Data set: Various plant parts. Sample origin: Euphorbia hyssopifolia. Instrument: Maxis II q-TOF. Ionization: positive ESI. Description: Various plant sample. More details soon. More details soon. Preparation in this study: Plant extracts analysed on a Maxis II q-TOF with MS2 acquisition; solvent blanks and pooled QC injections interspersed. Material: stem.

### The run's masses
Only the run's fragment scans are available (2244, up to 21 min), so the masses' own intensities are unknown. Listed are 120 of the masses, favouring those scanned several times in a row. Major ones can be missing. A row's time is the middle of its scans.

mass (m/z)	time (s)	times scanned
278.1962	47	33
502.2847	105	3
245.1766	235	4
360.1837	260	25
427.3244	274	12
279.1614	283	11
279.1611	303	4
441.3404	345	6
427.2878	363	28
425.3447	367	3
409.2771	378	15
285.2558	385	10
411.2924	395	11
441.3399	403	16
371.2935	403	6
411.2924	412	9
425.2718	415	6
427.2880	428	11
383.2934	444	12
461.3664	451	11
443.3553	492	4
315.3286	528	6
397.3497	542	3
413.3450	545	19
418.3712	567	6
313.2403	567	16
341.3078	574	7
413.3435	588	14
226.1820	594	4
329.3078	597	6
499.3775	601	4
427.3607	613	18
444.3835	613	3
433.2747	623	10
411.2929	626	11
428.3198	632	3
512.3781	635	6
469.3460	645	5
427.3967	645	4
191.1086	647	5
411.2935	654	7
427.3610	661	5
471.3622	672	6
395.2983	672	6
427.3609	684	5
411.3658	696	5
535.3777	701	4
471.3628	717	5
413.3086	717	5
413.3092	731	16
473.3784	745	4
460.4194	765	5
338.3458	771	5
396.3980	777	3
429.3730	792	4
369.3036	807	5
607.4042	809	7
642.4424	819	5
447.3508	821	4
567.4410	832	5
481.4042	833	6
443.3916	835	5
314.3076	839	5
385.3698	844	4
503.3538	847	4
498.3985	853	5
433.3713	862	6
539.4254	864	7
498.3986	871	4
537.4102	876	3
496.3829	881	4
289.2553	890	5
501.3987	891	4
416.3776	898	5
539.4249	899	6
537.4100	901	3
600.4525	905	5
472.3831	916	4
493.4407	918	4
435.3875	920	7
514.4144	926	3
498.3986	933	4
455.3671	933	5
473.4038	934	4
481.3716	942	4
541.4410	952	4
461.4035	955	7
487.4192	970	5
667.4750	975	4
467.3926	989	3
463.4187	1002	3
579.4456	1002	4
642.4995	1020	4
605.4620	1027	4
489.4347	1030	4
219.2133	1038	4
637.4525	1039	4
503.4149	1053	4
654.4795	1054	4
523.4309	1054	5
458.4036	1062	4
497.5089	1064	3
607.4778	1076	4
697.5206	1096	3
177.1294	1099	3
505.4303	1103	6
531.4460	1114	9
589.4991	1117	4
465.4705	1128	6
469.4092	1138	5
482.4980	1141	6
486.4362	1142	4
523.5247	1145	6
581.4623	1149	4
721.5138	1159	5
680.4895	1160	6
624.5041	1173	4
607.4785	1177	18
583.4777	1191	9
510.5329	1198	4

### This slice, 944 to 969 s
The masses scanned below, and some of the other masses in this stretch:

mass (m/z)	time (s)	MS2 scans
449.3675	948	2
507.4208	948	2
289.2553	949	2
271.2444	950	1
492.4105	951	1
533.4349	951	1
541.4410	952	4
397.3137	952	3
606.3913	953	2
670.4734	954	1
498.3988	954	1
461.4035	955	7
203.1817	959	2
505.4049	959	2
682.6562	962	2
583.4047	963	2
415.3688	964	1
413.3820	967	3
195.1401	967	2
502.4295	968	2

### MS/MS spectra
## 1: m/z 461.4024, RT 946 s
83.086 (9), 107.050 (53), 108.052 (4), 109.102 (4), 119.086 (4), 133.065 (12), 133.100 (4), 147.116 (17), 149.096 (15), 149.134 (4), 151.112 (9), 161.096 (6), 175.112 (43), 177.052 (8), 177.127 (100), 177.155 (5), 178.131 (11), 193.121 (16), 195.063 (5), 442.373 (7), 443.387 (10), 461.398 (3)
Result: Composition C30H53O3+; not identified further. (p = 0.99).
Peak assignments:
  83.086: C6H11+
  107.050: C7H7O+
  133.065: C9H9O+
  149.096: C10H13O+
  151.112: C10H15O+
  161.096: C11H13O+
  175.112: C12H15O+
  177.127: C12H17O+
  461.398: precursor

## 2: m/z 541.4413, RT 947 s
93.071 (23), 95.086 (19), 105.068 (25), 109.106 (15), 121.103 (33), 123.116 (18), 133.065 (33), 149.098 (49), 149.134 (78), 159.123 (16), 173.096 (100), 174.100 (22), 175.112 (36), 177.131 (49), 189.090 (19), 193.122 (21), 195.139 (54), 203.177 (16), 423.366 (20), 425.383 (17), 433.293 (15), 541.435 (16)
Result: Best ion formula, uncertain: C34H57N2O3+.

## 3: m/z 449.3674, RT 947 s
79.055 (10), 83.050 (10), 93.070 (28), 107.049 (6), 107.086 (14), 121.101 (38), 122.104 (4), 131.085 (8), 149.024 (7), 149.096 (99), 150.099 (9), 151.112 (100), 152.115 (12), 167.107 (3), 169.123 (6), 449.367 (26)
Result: Ranked ion formulas (unconfirmed): C28H49O4+ 0.69. Top candidate: [M+H]+ of C28H48O4. Under C28H49O4+: fragments: 169.123 C10H17O2+, 151.112 C10H15O+, 149.096 C10H13O+, 149.024 C8H5O3+, 131.085 C10H11+, 107.086 C8H11+, 107.049 C7H7O+, 93.070 C7H9+, 83.050 C5H7O+, 79.055 C6H7+.

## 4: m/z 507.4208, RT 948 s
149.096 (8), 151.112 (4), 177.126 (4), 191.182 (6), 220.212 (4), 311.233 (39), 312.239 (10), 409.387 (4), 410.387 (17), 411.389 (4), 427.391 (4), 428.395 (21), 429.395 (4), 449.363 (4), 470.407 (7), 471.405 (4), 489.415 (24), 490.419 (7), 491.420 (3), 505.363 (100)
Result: Best ion formula, uncertain: C33H56NaO2+. Another ion of the same compound would help confirm this.

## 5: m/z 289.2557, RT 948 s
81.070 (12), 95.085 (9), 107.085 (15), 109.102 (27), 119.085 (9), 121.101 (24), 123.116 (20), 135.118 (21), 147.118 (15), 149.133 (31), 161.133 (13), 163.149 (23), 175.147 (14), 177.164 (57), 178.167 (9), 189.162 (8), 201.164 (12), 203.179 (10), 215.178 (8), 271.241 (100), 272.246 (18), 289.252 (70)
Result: Composition C20H33O+; not identified further. (p = 1.00). Likely class: Prenol lipids.
Peak assignments:
  81.070: C6H9+
  95.085: C7H11+
  107.085: C8H11+
  109.102: C8H13+
  119.085: C9H11+
  123.116: C9H15+
  161.133: C12H17+
  163.149: C12H19+
  175.147: C13H19+
  177.164: C13H21+
  201.164: C15H21+ (loss of C5H12O)
  203.179: C15H23+ (loss of C5H10O)
  271.241: C20H31+ (loss of H2O)
  289.252: precursor

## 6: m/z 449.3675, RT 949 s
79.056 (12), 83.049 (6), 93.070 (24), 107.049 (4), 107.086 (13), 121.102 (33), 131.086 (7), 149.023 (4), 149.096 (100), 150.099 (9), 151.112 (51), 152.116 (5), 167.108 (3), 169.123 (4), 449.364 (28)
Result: Ranked ion formulas (unconfirmed): C28H49O4+ 0.68. Top candidate: [M+H]+ of C28H48O4. Under C28H49O4+: assigned product ions: 169.123 C10H17O2+, 151.112 C10H15O+, 149.096 C10H13O+, 149.023 C8H5O3+, 131.086 C10H11+, 107.086 C8H11+, 107.049 C7H7O+, 93.070 C7H9+, 83.049 C5H7O+.

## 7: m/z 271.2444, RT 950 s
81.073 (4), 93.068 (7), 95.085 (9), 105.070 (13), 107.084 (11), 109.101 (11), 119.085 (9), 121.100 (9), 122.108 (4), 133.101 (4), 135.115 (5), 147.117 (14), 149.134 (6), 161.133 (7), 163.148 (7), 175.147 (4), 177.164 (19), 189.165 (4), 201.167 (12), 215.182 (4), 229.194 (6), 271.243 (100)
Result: Composition C20H31+; not identified further.

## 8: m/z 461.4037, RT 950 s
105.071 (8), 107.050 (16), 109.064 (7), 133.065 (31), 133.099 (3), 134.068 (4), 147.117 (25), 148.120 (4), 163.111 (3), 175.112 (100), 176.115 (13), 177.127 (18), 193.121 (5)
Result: Best ion formula, uncertain: C30H53O3+. (p = 0.86).
Peak assignments:
  105.071: C8H9+
  107.050: C7H7O+
  109.064: C7H9O+
  133.065: C9H9O+
  175.112: C12H15O+
  177.127: C12H17O+

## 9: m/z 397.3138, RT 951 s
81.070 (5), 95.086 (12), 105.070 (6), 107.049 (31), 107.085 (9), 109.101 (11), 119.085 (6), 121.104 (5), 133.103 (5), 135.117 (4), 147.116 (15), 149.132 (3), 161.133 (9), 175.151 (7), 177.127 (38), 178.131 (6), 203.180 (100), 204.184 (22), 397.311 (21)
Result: Composition C27H41O2+; not identified further. This scan alone may not settle the call. (p = 0.91).
Peak assignments:
  81.070: C6H9+
  95.086: C7H11+
  105.070: C8H9+
  107.049: C7H7O+
  107.085: C8H11+
  109.101: C8H13+
  119.085: C9H11+
  161.133: C12H17+
  177.127: C12H17O+
  203.180: C15H23+
  397.311: precursor

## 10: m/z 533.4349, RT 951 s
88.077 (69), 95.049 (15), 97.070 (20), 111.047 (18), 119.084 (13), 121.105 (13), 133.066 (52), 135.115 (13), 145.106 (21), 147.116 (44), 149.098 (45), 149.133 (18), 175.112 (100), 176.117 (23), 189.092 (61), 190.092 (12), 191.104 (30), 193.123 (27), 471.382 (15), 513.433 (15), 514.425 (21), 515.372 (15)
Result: Fragments with one fitting formula: 95.049 C6H7O+.

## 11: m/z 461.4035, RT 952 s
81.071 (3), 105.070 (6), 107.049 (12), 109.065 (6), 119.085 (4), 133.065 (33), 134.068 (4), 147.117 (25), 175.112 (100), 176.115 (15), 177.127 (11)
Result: Best ion formula, uncertain: C30H53O3+. (p = 0.86).
Peak assignments:
  105.070: C8H9+
  107.049: C7H7O+
  109.065: C7H9O+
  119.085: C9H11+
  133.065: C9H9O+
  175.112: C12H15O+
  177.127: C12H17O+

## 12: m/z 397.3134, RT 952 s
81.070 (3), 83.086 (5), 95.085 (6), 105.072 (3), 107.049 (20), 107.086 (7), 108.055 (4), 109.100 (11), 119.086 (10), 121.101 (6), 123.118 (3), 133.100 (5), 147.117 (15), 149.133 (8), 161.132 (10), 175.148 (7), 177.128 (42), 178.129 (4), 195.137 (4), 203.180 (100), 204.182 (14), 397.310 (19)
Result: Composition C27H41O2+; not identified further. This scan alone may not settle the call. (p = 0.91).
Peak assignments:
  83.086: C6H11+
  95.085: C7H11+
  107.049: C7H7O+
  107.086: C8H11+
  109.100: C8H13+
  119.086: C9H11+
  161.132: C12H17+
  175.148: C13H19+
  177.128: C12H17O+
  203.180: C15H23+

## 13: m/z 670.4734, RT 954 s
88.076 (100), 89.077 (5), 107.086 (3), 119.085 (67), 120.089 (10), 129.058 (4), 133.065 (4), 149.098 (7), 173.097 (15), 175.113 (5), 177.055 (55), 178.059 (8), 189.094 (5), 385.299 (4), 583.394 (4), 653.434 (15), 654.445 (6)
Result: Composition C40H64NO7+; not identified further. This scan alone may not settle the call. (p = 0.98).
Peak assignments:
  119.085: C9H11+
  173.097: C12H13O+
  175.113: C12H15O+
  177.055: C10H9O3+

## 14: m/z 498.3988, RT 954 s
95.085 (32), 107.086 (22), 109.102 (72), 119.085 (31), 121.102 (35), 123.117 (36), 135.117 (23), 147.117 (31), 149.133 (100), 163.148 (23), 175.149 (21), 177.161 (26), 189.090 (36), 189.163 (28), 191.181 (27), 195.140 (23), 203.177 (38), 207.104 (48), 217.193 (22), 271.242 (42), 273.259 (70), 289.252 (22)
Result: Best ion formula, uncertain: C32H52NO3+. (p = 0.63).
Peak assignments:
  95.085: C7H11+
  107.086: C8H11+
  109.102: C8H13+
  119.085: C9H11+
  123.117: C9H15+
  135.117: C10H15+
  163.148: C12H19+
  207.104: C15H13N+•
  271.242: C20H31+
  273.259: C20H33+
  289.252: C20H33O+
Structure candidates for C32H51NO3 [M+H]+, most likely first:
  C=C(C)C1CCC2(C=NO)CCC3(C)C(CCC4C5(C)CCC(OC(C)=O)C(C)(C)C5CCC43C)C12: 15%
  CC(=O)OC1CCC2(C)C(CCC3(C)C2CC=C2C4C(C)C(C)CCC4(C)CCC23C)C1(C)C(N)=O: 4%
  not listed: 81%

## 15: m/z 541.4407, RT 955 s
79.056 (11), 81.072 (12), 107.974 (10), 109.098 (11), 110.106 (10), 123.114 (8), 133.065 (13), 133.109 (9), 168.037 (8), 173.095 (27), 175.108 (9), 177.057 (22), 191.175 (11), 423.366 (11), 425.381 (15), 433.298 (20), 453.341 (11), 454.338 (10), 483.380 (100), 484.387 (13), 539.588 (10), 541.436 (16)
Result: Not annotated.

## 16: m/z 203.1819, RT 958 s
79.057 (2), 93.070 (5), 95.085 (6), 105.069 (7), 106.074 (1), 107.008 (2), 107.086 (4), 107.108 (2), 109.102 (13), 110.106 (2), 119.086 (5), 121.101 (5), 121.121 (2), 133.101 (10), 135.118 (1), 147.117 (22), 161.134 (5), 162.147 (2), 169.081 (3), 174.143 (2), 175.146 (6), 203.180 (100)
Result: Composition C15H23+; not identified further. May be an in-source fragment. (p = 0.97).
Peak assignments:
  93.070: C7H9+
  95.085: C7H11+
  107.086: C8H11+ (loss of C7H12)
  109.102: C8H13+ (loss of C7H10)
  119.086: C9H11+ (loss of C6H12)
  133.101: C10H13+ (loss of C5H10)
  203.180: precursor

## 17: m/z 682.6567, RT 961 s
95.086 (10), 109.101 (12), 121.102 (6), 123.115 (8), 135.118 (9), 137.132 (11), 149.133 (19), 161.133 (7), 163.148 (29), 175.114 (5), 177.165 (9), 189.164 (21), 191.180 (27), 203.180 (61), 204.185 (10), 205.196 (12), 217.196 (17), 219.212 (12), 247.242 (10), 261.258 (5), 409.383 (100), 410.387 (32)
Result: Likely formula C46H80O2 ([M+NH4]+, ion C46H84NO2+). (p = 0.91).
Peak assignments:
  95.086: C7H11+
  109.101: C8H13+
  135.118: C10H15+
  161.133: C12H17+
  163.148: C12H19+
  189.164: C14H21+
  191.180: C14H23+
  203.180: C15H23+
  205.196: C15H25+
  217.196: C16H25+
  219.212: C16H27+
  247.242: C18H31+
  261.258: C19H33+
  409.383: C30H49+

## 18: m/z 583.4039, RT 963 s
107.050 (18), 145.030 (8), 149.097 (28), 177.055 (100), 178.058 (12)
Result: Fragments with one fitting formula: 149.097 C10H13O+, 107.050 C7H7O+.

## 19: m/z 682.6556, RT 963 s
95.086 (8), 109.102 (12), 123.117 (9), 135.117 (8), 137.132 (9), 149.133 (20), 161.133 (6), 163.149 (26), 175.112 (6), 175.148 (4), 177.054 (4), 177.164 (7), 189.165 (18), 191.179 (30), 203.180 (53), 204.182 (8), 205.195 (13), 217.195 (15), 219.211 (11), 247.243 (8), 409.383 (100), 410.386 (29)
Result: Likely formula C46H80O2 ([M+NH4]+, ion C46H84NO2+). (p = 0.91).
Peak assignments:
  95.086: C7H11+
  109.102: C8H13+
  123.117: C9H15+
  135.117: C10H15+
  137.132: C10H17+
  161.133: C12H17+
  163.149: C12H19+
  175.112: C12H15O+
  175.148: C13H19+
  177.164: C13H21+
  189.165: C14H21+
  191.179: C14H23+
  203.180: C15H23+
  205.195: C15H25+
  217.195: C16H25+
  219.211: C16H27+
  247.243: C18H31+
  409.383: C30H49+

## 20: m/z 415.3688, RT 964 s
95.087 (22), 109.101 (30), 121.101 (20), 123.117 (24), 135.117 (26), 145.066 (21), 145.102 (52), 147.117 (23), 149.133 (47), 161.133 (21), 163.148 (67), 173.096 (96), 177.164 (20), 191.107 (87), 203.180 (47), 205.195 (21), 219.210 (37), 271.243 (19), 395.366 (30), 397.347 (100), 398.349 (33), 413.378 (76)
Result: Fragments with one fitting formula: 163.148 C12H19+, 161.133 C12H17+, 145.102 C11H13+, 135.117 C10H15+, 123.117 C9H15+, 109.101 C8H13+.

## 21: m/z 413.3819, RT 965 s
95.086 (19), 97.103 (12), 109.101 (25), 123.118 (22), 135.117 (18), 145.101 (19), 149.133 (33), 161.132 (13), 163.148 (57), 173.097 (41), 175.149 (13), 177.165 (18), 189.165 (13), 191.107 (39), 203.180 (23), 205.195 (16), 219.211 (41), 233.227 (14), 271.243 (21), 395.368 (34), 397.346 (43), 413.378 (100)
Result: Composition C29H49O+; not identified further. (p = 1.00).
Peak assignments:
  95.086: C7H11+
  109.101: C8H13+
  123.118: C9H15+
  135.117: C10H15+
  145.101: C11H13+
  161.132: C12H17+
  163.148: C12H19+
  173.097: C12H13O+
  175.149: C13H19+
  177.165: C13H21+
  189.165: C14H21+
  203.180: C15H23+
  205.195: C15H25+
  219.211: C16H27+
  233.227: C17H29+
  271.243: C20H31+
  395.368: C29H47+ (loss of H2O)
  397.346: C28H45O+ (loss of CH4)
  413.378: precursor

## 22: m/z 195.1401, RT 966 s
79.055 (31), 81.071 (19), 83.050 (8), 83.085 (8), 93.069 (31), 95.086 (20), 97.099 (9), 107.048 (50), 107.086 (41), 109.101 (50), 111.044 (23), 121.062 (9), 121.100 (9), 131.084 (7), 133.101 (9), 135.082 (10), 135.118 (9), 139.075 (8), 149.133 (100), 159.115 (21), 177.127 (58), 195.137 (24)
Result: Likely formula C12H18O2 ([M+H]+, ion C12H19O2+). (p = 0.87).
Peak assignments:
  81.071: C6H9+
  83.050: C5H7O+
  83.085: C6H11+
  93.069: C7H9+
  95.086: C7H11+
  107.086: C8H11+ (loss of C4H8O2)
  109.101: C8H13+ (loss of C4H6O2)
  111.044: C6H7O2+ (loss of C6H12)
  133.101: C10H13+ (loss of C2H6O2)
  139.075: C8H11O2+ (loss of C4H8)
  177.127: C12H17O+ (loss of H2O)
  195.137: precursor

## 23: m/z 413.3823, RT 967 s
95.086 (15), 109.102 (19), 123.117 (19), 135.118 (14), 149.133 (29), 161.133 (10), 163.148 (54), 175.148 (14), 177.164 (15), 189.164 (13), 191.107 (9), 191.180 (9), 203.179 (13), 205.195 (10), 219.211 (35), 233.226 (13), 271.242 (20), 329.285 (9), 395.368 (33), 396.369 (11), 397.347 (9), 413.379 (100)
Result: Likely formula C29H48O ([M+H]+, ion C29H49O+). (p = 0.74).
Peak assignments:
  95.086: C7H11+
  109.102: C8H13+
  123.117: C9H15+
  135.118: C10H15+
  161.133: C12H17+
  163.148: C12H19+
  175.148: C13H19+
  177.164: C13H21+
  189.164: C14H21+
  191.180: C14H23+
  203.179: C15H23+
  205.195: C15H25+
  219.211: C16H27+
  233.226: C17H29+
  271.242: C20H31+
  329.285: C23H37O+ (loss of C6H12)
  395.368: C29H47+ (loss of H2O)
  397.347: C28H45O+ (loss of CH4)
  413.379: precursor

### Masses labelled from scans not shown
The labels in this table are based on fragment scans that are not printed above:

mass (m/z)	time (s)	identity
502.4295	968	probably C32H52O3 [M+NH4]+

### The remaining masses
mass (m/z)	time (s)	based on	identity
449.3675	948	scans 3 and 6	unknown
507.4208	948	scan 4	tentatively C33H56NaO2+
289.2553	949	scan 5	C20H33O+
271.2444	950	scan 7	probably C20H31+
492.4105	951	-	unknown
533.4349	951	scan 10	unknown
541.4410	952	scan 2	tentatively C34H57N2O3+
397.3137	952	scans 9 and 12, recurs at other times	probably C27H41O2+ (perhaps background, or a peak's tail)
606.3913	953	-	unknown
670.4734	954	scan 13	probably C40H64NO7+
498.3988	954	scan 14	tentatively C32H52NO3+
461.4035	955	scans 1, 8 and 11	C30H53O3+
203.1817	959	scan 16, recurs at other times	probably C15H23+ (perhaps background, or a peak's tail)
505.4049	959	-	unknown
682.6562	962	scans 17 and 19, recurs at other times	probably C46H80O2 [M+NH4]+ (perhaps background, or a peak's tail)
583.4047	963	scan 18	unknown
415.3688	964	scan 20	unknown
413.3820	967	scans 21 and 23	probably C29H48O [M+H]+
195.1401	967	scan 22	probably C12H18O2 [M+H]+